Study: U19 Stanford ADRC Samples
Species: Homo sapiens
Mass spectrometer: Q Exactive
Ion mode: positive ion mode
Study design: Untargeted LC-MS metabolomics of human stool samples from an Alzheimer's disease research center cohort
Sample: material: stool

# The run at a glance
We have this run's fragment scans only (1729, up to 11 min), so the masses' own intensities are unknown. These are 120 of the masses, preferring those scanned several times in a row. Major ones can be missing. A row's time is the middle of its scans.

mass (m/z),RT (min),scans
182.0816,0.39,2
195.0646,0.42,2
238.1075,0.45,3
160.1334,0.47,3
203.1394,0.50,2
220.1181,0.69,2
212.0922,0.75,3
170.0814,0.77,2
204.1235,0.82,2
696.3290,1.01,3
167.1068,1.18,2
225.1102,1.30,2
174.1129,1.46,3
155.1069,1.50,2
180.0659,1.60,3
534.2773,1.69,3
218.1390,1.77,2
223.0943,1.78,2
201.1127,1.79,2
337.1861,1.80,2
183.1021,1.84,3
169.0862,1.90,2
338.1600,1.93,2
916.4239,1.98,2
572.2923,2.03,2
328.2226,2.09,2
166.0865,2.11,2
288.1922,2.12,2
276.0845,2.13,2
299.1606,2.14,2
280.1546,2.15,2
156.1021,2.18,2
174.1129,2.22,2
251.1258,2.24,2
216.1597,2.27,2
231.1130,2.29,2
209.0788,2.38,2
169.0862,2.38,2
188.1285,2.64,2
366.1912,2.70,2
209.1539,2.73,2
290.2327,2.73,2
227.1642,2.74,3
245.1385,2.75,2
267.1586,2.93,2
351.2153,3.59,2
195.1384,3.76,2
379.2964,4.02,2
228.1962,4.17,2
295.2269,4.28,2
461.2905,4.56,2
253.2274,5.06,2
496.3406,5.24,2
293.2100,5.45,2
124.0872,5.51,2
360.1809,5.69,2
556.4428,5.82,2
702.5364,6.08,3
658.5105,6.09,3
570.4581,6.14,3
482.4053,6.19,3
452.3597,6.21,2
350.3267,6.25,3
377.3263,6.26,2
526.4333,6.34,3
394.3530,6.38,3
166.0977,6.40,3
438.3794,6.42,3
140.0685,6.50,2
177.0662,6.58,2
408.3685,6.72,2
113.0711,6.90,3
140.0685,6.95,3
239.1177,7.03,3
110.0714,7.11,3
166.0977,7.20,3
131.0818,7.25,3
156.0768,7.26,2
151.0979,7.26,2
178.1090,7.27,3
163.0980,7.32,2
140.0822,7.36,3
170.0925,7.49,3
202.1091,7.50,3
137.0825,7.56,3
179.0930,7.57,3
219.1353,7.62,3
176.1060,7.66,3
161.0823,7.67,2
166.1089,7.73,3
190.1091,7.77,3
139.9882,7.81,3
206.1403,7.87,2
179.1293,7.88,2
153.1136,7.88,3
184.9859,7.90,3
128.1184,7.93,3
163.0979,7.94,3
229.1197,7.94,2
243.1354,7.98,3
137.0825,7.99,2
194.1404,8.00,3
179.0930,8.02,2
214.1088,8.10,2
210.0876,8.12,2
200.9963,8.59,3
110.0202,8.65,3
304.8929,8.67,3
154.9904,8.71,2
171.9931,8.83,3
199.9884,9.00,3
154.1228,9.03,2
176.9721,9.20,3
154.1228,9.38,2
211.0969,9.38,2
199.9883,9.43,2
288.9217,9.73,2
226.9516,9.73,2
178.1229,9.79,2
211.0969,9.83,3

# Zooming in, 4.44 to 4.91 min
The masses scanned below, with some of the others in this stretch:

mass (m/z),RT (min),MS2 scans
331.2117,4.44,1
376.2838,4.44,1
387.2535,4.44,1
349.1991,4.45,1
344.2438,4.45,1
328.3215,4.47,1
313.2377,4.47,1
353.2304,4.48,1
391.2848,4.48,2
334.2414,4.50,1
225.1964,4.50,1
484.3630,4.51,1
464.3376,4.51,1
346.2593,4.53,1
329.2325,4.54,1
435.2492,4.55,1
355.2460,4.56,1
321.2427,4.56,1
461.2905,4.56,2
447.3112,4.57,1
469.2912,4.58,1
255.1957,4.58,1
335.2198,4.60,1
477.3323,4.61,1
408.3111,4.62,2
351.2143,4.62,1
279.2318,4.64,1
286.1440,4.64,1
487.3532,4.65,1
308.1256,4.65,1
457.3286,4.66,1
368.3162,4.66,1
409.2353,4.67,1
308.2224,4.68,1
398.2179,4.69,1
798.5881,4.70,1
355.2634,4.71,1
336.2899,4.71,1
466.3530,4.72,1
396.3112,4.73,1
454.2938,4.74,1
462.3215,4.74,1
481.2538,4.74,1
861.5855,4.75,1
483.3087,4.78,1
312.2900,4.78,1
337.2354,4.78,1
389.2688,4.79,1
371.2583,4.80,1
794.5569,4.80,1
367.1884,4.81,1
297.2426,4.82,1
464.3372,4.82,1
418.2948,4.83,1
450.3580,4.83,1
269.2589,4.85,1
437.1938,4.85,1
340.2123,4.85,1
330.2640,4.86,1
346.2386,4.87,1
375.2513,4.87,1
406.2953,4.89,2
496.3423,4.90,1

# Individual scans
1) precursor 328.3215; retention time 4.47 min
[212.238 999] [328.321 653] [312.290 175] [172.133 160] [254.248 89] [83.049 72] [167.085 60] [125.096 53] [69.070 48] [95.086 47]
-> Ion formula C20H42NO2+; adduct and structure open.
Peaks:
  328.321 = C20H42NO2+ (precursor)
  312.290 = C19H38NO2+ (loss of CH4)
  254.248 = C16H32NO+ (loss of C4H10O)
  212.238 = C14H30N+
  172.133 = C9H18NO2+
  125.096 = C8H13O+
  95.086 = C7H11+
  83.049 = C5H7O+
  69.070 = C5H9+

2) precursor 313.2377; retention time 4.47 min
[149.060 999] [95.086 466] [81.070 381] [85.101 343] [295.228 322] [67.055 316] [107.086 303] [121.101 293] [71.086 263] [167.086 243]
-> Ion formula C18H33O4+; adduct and structure open.
Peaks:
  295.228 = C18H31O3+ (loss of H2O)
  149.060 = C9H9O2+
  121.101 = C9H13+
  107.086 = C8H11+
  95.086 = C7H11+
  85.101 = C6H13+
  81.070 = C6H9+
  71.086 = C5H11+
  67.055 = C5H7+

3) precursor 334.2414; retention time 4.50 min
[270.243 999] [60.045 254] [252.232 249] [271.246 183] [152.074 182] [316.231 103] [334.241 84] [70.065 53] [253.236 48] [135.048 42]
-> Ion C17H36NO3S+, likely [M+H]+ of C17H35NO3S; structure open.
Peaks:
  334.241 = C17H36NO3S+ (precursor)
  316.231 = C17H34NO2S+ (loss of H2O)
  270.243 = C16H32NO2+ (loss of CH4OS)
  252.232 = C16H30NO+
  152.074 = C5H14NO2S+
  135.048 = C5H11O2S+
  70.065 = C4H8N+
  60.045 = C2H6NO+
Possible structures for C17H35NO3S [M+H]+ (probability):
  CCCCCCCCCCCC(=O)NC(CO)CCS(C)=O (in silico) (0.19)
  not listed (0.81)

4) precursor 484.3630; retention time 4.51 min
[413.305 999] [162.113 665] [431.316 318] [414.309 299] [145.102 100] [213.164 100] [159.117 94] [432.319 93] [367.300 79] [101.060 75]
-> Ion formula C27H50NO6+; adduct and structure open.
Peaks:
  431.316 = C27H43O4+ (loss of 2 H2O + NH3)
  413.305 = C27H41O3+
  367.300 = C26H39O+
  213.164 = C16H21+
  162.113 = C7H16NO3+
  159.117 = C12H15+
  145.102 = C11H13+
  101.060 = C5H9O2+

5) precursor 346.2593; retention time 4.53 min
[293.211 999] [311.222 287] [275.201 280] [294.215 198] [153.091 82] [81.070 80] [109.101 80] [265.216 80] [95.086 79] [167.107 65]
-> Ion C18H36NO5+, likely [M+NH4]+ of C18H32O5; structure open.
Peaks:
  311.222 = C18H31O4+ (loss of H2O + NH3)
  293.211 = C18H29O3+ (loss of 2 H2O + NH3)
  275.201 = C18H27O2+
  265.216 = C17H29O2+
  167.107 = C10H15O2+
  153.091 = C9H13O2+
  109.101 = C8H13+
  95.086 = C7H11+
  81.070 = C6H9+

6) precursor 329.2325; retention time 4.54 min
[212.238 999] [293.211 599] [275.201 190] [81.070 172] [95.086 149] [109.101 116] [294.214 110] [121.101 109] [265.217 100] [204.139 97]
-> Appears at about the same time as scan 5, and the two masses fit one molecule, C18H32O5, as [M+NH4]+ there and [M+H]+ here. That would make the ion C18H33O5+.
Peaks:
  293.211 = C18H29O3+ (loss of 2 H2O)
  275.201 = C18H27O2+ (loss of 3 H2O)
  265.217 = C17H29O2+ (loss of CH2O2 + H2O)
  121.101 = C9H13+
  109.101 = C8H13+
  95.086 = C7H11+
  81.070 = C6H9+

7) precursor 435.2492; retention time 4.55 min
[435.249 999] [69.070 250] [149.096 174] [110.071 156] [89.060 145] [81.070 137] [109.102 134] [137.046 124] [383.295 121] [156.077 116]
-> Fragments with one fitting formula: 156.077 C6H10N3O2+, 149.096 C10H13O+, 137.046 C5H5N4O+, 110.071 C5H8N3+, 109.102 C8H13+, 89.060 C4H9O2+, 81.070 C6H9+, 69.070 C5H9+. Possible markers: 110.071 (histidine immonium), 89.060 (polyethylene glycol unit).

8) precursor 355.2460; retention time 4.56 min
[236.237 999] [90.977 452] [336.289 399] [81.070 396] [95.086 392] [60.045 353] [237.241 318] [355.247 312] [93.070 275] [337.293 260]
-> Fragments with one fitting formula: 95.086 C7H11+, 93.070 C7H9+, 81.070 C6H9+, 60.045 C2H6NO+.

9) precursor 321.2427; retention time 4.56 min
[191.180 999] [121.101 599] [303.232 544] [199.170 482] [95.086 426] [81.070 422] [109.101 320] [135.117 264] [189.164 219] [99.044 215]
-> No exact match. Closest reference: Sclareolide, CC1(C)CCCC2(C)C1CCC1(C)OC(=O)CC12 ([M+H]+ 251.2006), shifted by +70.0419 (+C4H6O). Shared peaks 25, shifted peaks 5. Formula C20H32O3, [M+H]+. The scaffold is a hypothesis.
Peaks:
  303.232 = C20H31O2+ (loss of H2O)
  191.180 = C14H23+
  189.164 = C14H21+
  135.117 = C10H15+
  121.101 = C9H13+
  109.101 = C8H13+
  95.086 = C7H11+
  81.070 = C6H9+

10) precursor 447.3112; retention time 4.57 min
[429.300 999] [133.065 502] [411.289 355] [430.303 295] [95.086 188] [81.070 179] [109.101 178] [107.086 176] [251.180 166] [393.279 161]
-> Ion formula C27H43O5+; adduct and structure open.
Peaks:
  429.300 = C27H41O4+ (loss of H2O)
  411.289 = C27H39O3+ (loss of 2 H2O)
  393.279 = C27H37O2+ (loss of 3 H2O)
  133.065 = C9H9O+
  109.101 = C8H13+
  107.086 = C8H11+
  95.086 = C7H11+
  81.070 = C6H9+

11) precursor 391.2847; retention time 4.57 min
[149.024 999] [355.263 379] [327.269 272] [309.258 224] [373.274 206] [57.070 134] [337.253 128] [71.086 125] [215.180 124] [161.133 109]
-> Ion formula C24H39O4+; adduct and structure open. Likely class: Steroids and steroid derivatives.
Peaks:
  373.274 = C24H37O3+ (loss of H2O)
  355.263 = C24H35O2+ (loss of 2 H2O)
  337.253 = C24H33O+ (loss of 3 H2O)
  327.269 = C23H35O+ (loss of CH2O2 + H2O)
  309.258 = C23H33+
  215.180 = C16H23+
  161.133 = C12H17+
  149.024 = C8H5O3+
  71.086 = C5H11+
  57.070 = C4H9+

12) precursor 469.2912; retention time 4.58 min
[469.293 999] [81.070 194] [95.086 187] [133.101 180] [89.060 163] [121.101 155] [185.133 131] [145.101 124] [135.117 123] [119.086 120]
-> Best ion formula, uncertain: C27H42NaO5+. Another ion of the same compound would help confirm this.
Peaks:
  469.293 = C27H42NaO5+ (precursor)
  185.133 = C14H17+
  145.101 = C11H13+
  135.117 = C10H15+
  133.101 = C10H13+
  121.101 = C9H13+
  119.086 = C9H11+
  95.086 = C7H11+
  81.070 = C6H9+

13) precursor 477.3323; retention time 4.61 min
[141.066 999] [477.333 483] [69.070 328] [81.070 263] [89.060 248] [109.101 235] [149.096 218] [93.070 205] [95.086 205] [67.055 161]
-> Best ion formula, uncertain: C27H45N2O5+. A better scan would help confirm this.
Peaks:
  477.333 = C27H45N2O5+ (precursor)
  149.096 = C10H13O+
  141.066 = C6H9N2O2+
  109.101 = C8H13+
  95.086 = C7H11+
  93.070 = C7H9+
  81.070 = C6H9+
  69.070 = C5H9+
  67.055 = C5H7+

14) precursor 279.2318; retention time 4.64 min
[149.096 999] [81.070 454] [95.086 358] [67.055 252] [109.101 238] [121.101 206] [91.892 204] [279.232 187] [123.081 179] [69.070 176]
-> Ion formula C18H31O2+; adduct and structure open.
Peaks:
  279.232 = C18H31O2+ (precursor)
  149.096 = C10H13O+
  123.081 = C8H11O+
  121.101 = C9H13+
  109.101 = C8H13+
  95.086 = C7H11+
  81.070 = C6H9+
  69.070 = C5H9+
  67.055 = C5H7+

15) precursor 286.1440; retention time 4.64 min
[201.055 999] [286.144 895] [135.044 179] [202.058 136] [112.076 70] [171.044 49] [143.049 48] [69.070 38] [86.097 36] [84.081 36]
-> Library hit: Piperine; C17H19NO3; [M+H]+; C1CCCN(C(=O)C=CC=Cc2ccc3c(c2)OCO3)C1.
Peaks:
  286.144 = C17H20NO3+ (precursor)
  201.055 = C12H9O3+ (*C(=O)C=CC=Cc1ccc2c(c1)OCO2)
  171.044 = C11H7O2+
  143.049 = C10H7O+
  135.044 = C8H7O2+
  112.076 = C6H10NO+ (*C(=O)N1CCCCC1)
  86.097 = C5H12N+ (*N1CCCCC1)
  84.081 = C5H10N+ tetrahydropyridinium (piperidine type)
  69.070 = C5H9+

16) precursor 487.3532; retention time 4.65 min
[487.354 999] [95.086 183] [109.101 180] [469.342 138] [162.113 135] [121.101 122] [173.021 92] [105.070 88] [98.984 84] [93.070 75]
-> Best ion formula, uncertain: C29H47N2O4+.
Peaks:
  487.354 = C29H47N2O4+ (precursor)
  469.342 = C29H45N2O3+ (loss of H2O)
  162.113 = C7H16NO3+
  121.101 = C9H13+
  109.101 = C8H13+
  105.070 = C8H9+
  95.086 = C7H11+
  93.070 = C7H9+

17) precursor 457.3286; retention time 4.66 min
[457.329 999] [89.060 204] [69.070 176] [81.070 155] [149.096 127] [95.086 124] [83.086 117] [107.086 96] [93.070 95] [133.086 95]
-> Best ion formula, uncertain: C27H46NaO4+. A better scan would help confirm this.
Peaks:
  457.329 = C27H46NaO4+ (precursor)
  149.096 = C10H13O+
  107.086 = C8H11+
  95.086 = C7H11+
  93.070 = C7H9+
  83.086 = C6H11+
  81.070 = C6H9+
  69.070 = C5H9+
Possible structures for C27H46O4 [M+Na]+ (probability):
  Cc1c(C)c2c(c(C)c1O)CCC(C)(CCCC(C)CCCC(C)(O)CCC(C)O)O2 (in silico) (0.09)
  Cc1cc(O)cc2c1OC(C)(CCCC(C)CCCC(C)CCCC(CO)CO)CC2 (0.04)
  not listed (0.87)

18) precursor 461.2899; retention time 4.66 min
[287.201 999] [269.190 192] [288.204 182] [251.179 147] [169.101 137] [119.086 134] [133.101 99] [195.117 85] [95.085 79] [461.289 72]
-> Ion C27H41O6+, likely [M+H]+ of C27H40O6; structure open. Likely class: Steroids and steroid derivatives.
Peaks:
  461.289 = C27H41O6+ (precursor)
  287.201 = C19H27O2+
  269.190 = C19H25O+
  251.179 = C19H23+
  195.117 = C15H15+
  169.101 = C13H13+
  133.101 = C10H13+
  119.086 = C9H11+
  95.085 = C7H11+

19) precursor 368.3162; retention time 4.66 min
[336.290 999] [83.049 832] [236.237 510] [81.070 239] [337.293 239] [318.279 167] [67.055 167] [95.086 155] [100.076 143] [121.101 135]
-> Ion C22H42NO3+, likely [M+H]+ of C22H41NO3; structure open.
Peaks:
  336.290 = C21H38NO2+ (loss of CH4O)
  318.279 = C21H36NO+
  236.237 = C16H30N+
  121.101 = C9H13+
  100.076 = C5H10NO+
  95.086 = C7H11+
  83.049 = C5H7O+
  81.070 = C6H9+
  67.055 = C5H7+

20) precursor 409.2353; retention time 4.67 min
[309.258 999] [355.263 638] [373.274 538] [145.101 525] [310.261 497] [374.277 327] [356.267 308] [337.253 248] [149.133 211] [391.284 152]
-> Tentatively Bufalin, CC12CCC(O)CC1CCC1C2CCC2(C)C(c3ccc(=O)oc3)CCC12O (C24H34O4, [M+Na]+).
Peaks:
  149.133 = C11H17+
  145.101 = C11H13+

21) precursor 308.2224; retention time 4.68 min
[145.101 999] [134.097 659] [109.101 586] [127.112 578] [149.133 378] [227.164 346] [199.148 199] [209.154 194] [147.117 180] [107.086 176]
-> Ion formula C18H30NO3+; adduct and structure open.
Peaks:
  227.164 = C13H23O3+ (loss of C5H7N)
  209.154 = C13H21O2+ (loss of C5H9NO)
  199.148 = C15H19+
  149.133 = C11H17+
  147.117 = C11H15+
  145.101 = C11H13+
  134.097 = C9H12N+
  127.112 = C8H15O+
  109.101 = C8H13+
  107.086 = C8H11+

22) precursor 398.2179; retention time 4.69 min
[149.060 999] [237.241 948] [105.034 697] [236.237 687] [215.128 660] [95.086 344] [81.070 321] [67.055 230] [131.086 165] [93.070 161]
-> Best ion formula, uncertain: C20H32NO7+. A better scan would help confirm this.
Peaks:
  236.237 = C16H30N+
  215.128 = C11H19O4+
  149.060 = C9H9O2+
  131.086 = C10H11+
  105.034 = C7H5O+
  95.086 = C7H11+
  93.070 = C7H9+
  81.070 = C6H9+
  67.055 = C5H7+

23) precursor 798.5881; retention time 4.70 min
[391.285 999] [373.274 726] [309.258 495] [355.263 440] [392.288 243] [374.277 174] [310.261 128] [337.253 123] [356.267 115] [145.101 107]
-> Tentatively 12-Ketolithocholic acid, CC(CCC(=O)O)C1CCC2C3CCC4CC(O)CCC4(C)C3CC(=O)C12C (C24H38O4, [2M+NH4]+). Another ion of the same compound would help confirm this.
Peaks:
  391.285 = C24H39O4+
  373.274 = C24H37O3+
  355.263 = C24H35O2+
  337.253 = C24H33O+
  309.258 = C23H33+
  145.101 = C11H13+

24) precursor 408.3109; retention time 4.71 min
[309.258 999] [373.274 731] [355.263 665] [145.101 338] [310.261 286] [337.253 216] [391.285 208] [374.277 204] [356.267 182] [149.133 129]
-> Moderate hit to 12-Ketolithocholic acid, CC(CCC(=O)O)C1CCC2C3CCC4CC(O)CCC4(C)C3CC(=O)C12C; C24H38O4 as [M+NH4]+. The formula is firmer than the structure.
Peaks:
  391.285 = C24H39O4+ (loss of NH3)
  373.274 = C24H37O3+ (loss of H2O + NH3)
  355.263 = C24H35O2+ (loss of 2 H2O + NH3)
  337.253 = C24H33O+
  309.258 = C23H33+
  149.133 = C11H17+
  145.101 = C11H13+

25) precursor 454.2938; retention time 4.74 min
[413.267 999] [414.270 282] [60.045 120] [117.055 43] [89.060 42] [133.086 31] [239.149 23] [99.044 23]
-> Best ion formula, uncertain: C26H41NNaO4+. Another ion of the same compound would help confirm this.
Peaks:
  413.267 = C24H38NaO4+ (loss of C2H3N)
  117.055 = C5H9O3+
  60.045 = C2H6NO+

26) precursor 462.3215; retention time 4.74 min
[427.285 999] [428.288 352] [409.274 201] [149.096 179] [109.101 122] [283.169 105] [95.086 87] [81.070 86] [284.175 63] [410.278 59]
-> Ion C27H44NO5+, likely [M+NH4]+ of C27H40O5; structure open.
Peaks:
  427.285 = C27H39O4+ (loss of H2O + NH3)
  409.274 = C27H37O3+ (loss of 2 H2O + NH3)
  149.096 = C10H13O+
  109.101 = C8H13+
  95.086 = C7H11+
  81.070 = C6H9+

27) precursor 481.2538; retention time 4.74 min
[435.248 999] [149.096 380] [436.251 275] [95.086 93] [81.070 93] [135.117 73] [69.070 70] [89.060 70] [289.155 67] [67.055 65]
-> Precursor loses CH2O2 to 435.248. Fragments with one fitting formula: 149.096 C10H13O+, 135.117 C10H15+, 95.086 C7H11+, 89.060 C4H9O2+, 81.070 C6H9+, 69.070 C5H9+, 67.055 C5H7+.

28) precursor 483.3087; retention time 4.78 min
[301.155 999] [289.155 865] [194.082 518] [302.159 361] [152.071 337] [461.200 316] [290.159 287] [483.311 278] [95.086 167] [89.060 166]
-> Fragments with one fitting formula: 152.071 C8H10NO2+, 95.086 C7H11+, 89.060 C4H9O2+. Possible markers: 89.060 (polyethylene glycol unit).

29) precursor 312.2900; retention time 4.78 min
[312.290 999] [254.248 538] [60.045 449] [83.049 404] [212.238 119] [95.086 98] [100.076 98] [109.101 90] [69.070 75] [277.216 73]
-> Best ion formula, uncertain: C19H38NO2+.
Peaks:
  312.290 = C19H38NO2+ (precursor)
  254.248 = C16H32NO+ (loss of C3H6O)
  212.238 = C14H30N+
  109.101 = C8H13+
  100.076 = C5H10NO+
  95.086 = C7H11+
  83.049 = C5H7O+
  69.070 = C5H9+
  60.045 = C2H6NO+

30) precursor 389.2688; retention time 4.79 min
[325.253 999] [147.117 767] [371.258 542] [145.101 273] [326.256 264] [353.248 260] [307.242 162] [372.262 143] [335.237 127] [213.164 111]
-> Ion formula C24H37O4+; adduct and structure open.
Peaks:
  371.258 = C24H35O3+ (loss of H2O)
  353.248 = C24H33O2+ (loss of 2 H2O)
  335.237 = C24H31O+ (loss of 3 H2O)
  325.253 = C23H33O+ (loss of CH2O2 + H2O)
  307.242 = C23H31+
  213.164 = C16H21+
  147.117 = C11H15+
  145.101 = C11H13+

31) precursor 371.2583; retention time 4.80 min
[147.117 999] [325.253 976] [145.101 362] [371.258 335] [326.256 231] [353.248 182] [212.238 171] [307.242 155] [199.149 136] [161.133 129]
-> Ion formula C24H35O3+; adduct and structure open.
Peaks:
  371.258 = C24H35O3+ (precursor)
  353.248 = C24H33O2+ (loss of H2O)
  325.253 = C23H33O+ (loss of CH2O2)
  307.242 = C23H31+ (loss of CH2O2 + H2O)
  199.149 = C15H19+
  161.133 = C12H17+
  147.117 = C11H15+
  145.101 = C11H13+

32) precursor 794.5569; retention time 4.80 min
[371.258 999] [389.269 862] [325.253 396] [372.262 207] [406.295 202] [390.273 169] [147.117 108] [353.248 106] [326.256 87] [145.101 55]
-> Best ion formula, uncertain: C48H76NO8+. Another ion of the same compound would help confirm this.
Peaks:
  406.295 = C24H40NO4+
  389.269 = C24H37O4+
  371.258 = C24H35O3+
  353.248 = C24H33O2+
  325.253 = C23H33O+
  147.117 = C11H15+
  145.101 = C11H13+

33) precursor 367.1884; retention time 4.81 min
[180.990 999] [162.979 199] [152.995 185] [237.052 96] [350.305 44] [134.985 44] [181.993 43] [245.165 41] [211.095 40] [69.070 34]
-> Ion C16H32O7P+, likely [M+H]+ of C16H31O7P; structure open. Likely class: Organic phosphonic acids and derivatives.
Peaks:
  237.052 = C8H14O6P+
  180.990 = C4H6O6P+
  162.979 = C4H4O5P+
  152.995 = C3H6O5P+
  134.985 = C3H4O4P+
Possible structures for C16H31O7P [M+H]+ (probability):
  CCCCOC(=O)CC(C(=O)O)P(=O)(OCCCC)OCCCC (in silico) (0.07)
  CCCCOC(=O)CC(C(=O)OCCCC)P(=O)(OCC)OCC (in silico) (0.05)
  not listed (0.88)

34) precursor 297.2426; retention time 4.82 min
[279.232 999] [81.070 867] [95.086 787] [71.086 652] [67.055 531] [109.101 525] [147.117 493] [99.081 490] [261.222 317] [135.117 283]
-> Ion formula C18H33O3+; adduct and structure open.
Peaks:
  279.232 = C18H31O2+ (loss of H2O)
  261.222 = C18H29O+ (loss of 2 H2O)
  147.117 = C11H15+
  135.117 = C10H15+
  109.101 = C8H13+
  99.081 = C6H11O+
  95.086 = C7H11+
  81.070 = C6H9+
  71.086 = C5H11+
  67.055 = C5H7+

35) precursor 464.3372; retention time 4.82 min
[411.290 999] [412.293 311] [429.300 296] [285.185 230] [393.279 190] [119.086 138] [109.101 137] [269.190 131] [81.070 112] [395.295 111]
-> Ion C27H46NO5+, likely [M+NH4]+ of C27H42O5; structure open.
Peaks:
  429.300 = C27H41O4+ (loss of H2O + NH3)
  411.290 = C27H39O3+ (loss of 2 H2O + NH3)
  393.279 = C27H37O2+
  119.086 = C9H11+
  109.101 = C8H13+
  81.070 = C6H9+

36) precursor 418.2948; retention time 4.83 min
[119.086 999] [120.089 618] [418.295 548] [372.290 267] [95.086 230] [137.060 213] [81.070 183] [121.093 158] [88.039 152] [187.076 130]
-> Best ion formula, uncertain: C25H40NO4+.
Peaks:
  418.295 = C25H40NO4+ (precursor)
  372.290 = C24H38NO2+ (loss of CH2O2)
  187.076 = C12H11O2+
  137.060 = C8H9O2+
  119.086 = C9H11+
  95.086 = C7H11+
  88.039 = C3H6NO2+
  81.070 = C6H9+

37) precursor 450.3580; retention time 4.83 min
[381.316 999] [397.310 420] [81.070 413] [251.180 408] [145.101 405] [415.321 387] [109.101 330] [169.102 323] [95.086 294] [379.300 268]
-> Ion C27H48NO4+, likely [M+NH4]+ of C27H44O4; structure open.
Peaks:
  415.321 = C27H43O3+ (loss of H2O + NH3)
  397.310 = C27H41O2+ (loss of 2 H2O + NH3)
  379.300 = C27H39O+
  169.102 = C13H13+
  145.101 = C11H13+
  109.101 = C8H13+
  95.086 = C7H11+
  81.070 = C6H9+

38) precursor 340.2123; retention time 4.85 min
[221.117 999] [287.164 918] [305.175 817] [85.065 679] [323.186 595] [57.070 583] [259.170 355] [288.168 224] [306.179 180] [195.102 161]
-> Ion C18H30NO5+, likely [M+NH4]+ of C18H26O5; structure open.
Peaks:
  323.186 = C18H27O5+ (loss of NH3)
  305.175 = C18H25O4+ (loss of H2O + NH3)
  287.164 = C18H23O3+ (loss of 2 H2O + NH3)
  259.170 = C17H23O2+
  221.117 = C13H17O3+
  195.102 = C11H15O3+
  85.065 = C5H9O+
  57.070 = C4H9+

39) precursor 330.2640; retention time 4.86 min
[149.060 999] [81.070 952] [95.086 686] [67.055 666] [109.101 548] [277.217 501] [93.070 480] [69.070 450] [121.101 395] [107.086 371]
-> Ion formula C18H36NO4+; adduct and structure open.
Peaks:
  277.217 = C18H29O2+ (loss of 2 H2O + NH3)
  149.060 = C9H9O2+
  121.101 = C9H13+
  109.101 = C8H13+
  107.086 = C8H11+
  95.086 = C7H11+
  93.070 = C7H9+
  81.070 = C6H9+
  69.070 = C5H9+
  67.055 = C5H7+

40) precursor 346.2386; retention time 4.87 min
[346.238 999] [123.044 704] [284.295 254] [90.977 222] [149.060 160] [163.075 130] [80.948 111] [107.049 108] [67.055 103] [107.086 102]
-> Best ion formula, uncertain: C21H32NO3+.
Peaks:
  346.238 = C21H32NO3+ (precursor)
  163.075 = C10H11O2+
  149.060 = C9H9O2+
  123.044 = C7H7O2+
  107.086 = C8H11+
  107.049 = C7H7O+
  67.055 = C5H7+

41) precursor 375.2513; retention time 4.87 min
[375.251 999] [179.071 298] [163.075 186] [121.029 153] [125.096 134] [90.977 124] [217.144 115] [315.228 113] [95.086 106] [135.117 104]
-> Best ion formula, uncertain: C21H36NaO4+. A better scan would help confirm this.
Peaks:
  375.251 = C21H36NaO4+ (precursor)
  217.144 = C11H21O4+
  179.071 = C10H11O3+
  163.075 = C10H11O2+
  135.117 = C10H15+
  125.096 = C8H13O+
  121.029 = C7H5O2+
  95.086 = C7H11+

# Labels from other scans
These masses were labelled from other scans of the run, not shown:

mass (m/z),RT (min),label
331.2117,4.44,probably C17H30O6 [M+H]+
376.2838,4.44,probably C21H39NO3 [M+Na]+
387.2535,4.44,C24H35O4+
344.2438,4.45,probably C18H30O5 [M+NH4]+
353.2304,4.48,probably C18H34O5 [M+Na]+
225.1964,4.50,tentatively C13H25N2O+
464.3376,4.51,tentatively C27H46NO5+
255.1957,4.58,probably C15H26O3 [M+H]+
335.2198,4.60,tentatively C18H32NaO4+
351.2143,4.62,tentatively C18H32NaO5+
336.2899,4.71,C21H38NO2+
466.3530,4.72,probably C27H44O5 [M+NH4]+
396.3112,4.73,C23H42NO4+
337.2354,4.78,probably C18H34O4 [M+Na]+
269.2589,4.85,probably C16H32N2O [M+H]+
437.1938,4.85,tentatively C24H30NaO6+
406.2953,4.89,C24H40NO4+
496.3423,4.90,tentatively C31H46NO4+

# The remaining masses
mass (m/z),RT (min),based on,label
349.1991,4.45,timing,probably [M+Na]+ of the molecule that gives 344.2438 (C18H30O5)
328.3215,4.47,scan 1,C20H42NO2+
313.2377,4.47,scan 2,C18H33O4+
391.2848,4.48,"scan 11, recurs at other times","C24H39O4+ (perhaps background, or a peak's tail)"
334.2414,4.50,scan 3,probably C17H35NO3S [M+H]+
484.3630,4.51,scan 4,C27H50NO6+
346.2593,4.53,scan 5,probably C18H32O5 [M+NH4]+
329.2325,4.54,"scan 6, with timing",probably [M+H]+ of the molecule that gives 346.2593 (C18H32O5)
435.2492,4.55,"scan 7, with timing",probably [M+2Na-H]+ of the molecule that gives 408.3111 (tentatively 12-Ketolithocholic acid or an isomer)
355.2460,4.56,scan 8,no label
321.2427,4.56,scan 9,probably C20H32O3 [M+H]+
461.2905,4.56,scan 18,probably C27H40O6 [M+H]+
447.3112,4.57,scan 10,C27H43O5+
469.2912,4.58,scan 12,tentatively C27H42NaO5+
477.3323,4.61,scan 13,tentatively C27H45N2O5+
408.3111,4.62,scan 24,"tentatively 12-Ketolithocholic acid or an isomer, C24H38O4 [M+NH4]+"
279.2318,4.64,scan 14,C18H31O2+
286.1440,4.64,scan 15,"putatively Piperine, C17H19NO3 [M+H]+"
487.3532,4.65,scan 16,tentatively C29H47N2O4+
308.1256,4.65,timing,probably [M+Na]+ of the molecule that gives 286.1440 (putatively Piperine)
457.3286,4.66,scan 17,tentatively C27H46NaO4+
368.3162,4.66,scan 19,probably C22H41NO3 [M+H]+
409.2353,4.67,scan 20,"tentatively Bufalin, C24H34O4 [M+Na]+"
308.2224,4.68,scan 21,C18H30NO3+
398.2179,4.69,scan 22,tentatively C20H32NO7+
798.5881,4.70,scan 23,"tentatively 12-Ketolithocholic acid, C24H38O4 [2M+NH4]+"
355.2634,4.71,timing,probably [M+H-2H2O]+ of the molecule that gives 798.5881 (tentatively 12-Ketolithocholic acid)
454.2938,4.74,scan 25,tentatively C26H41NNaO4+
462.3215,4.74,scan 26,probably C27H40O5 [M+NH4]+
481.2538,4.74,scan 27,no label
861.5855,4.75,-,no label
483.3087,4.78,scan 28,no label
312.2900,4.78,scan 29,tentatively C19H38NO2+
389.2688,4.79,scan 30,C24H37O4+
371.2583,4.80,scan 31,C24H35O3+
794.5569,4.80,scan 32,tentatively C48H76NO8+
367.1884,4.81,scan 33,probably C16H31O7P [M+H]+
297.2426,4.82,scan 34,C18H33O3+
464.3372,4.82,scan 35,probably C27H42O5 [M+NH4]+
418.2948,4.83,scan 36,tentatively C25H40NO4+
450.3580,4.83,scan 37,probably C27H44O4 [M+NH4]+
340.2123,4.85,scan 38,probably C18H26O5 [M+NH4]+
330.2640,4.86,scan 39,C18H36NO4+
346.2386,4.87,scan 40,tentatively C21H32NO3+
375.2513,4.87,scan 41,tentatively C21H36NaO4+

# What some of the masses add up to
- At 4.45 min, 2 masses probably come from one molecule, C18H30O5: 344.2438 [M+NH4]+ and 349.1991 [M+Na]+.
- At 4.53 min, 2 masses probably come from one molecule, C18H32O5: 346.2593 [M+NH4]+ and 329.2325 [M+H]+.
- At 4.62 min, 2 masses probably come from one molecule, tentatively 12-Ketolithocholic acid or an isomer (C24H38O4): 408.3111 [M+NH4]+ and 435.2492 [M+2Na-H]+.
- At 4.64 min, 2 masses probably come from one molecule, putatively Piperine (C17H19NO3): 286.1440 [M+H]+ and 308.1256 [M+Na]+.
- At 4.70 min, 2 masses probably come from one molecule, tentatively 12-Ketolithocholic acid (C24H38O4): 798.5881 [2M+NH4]+ and 355.2634 [M+H-2H2O]+.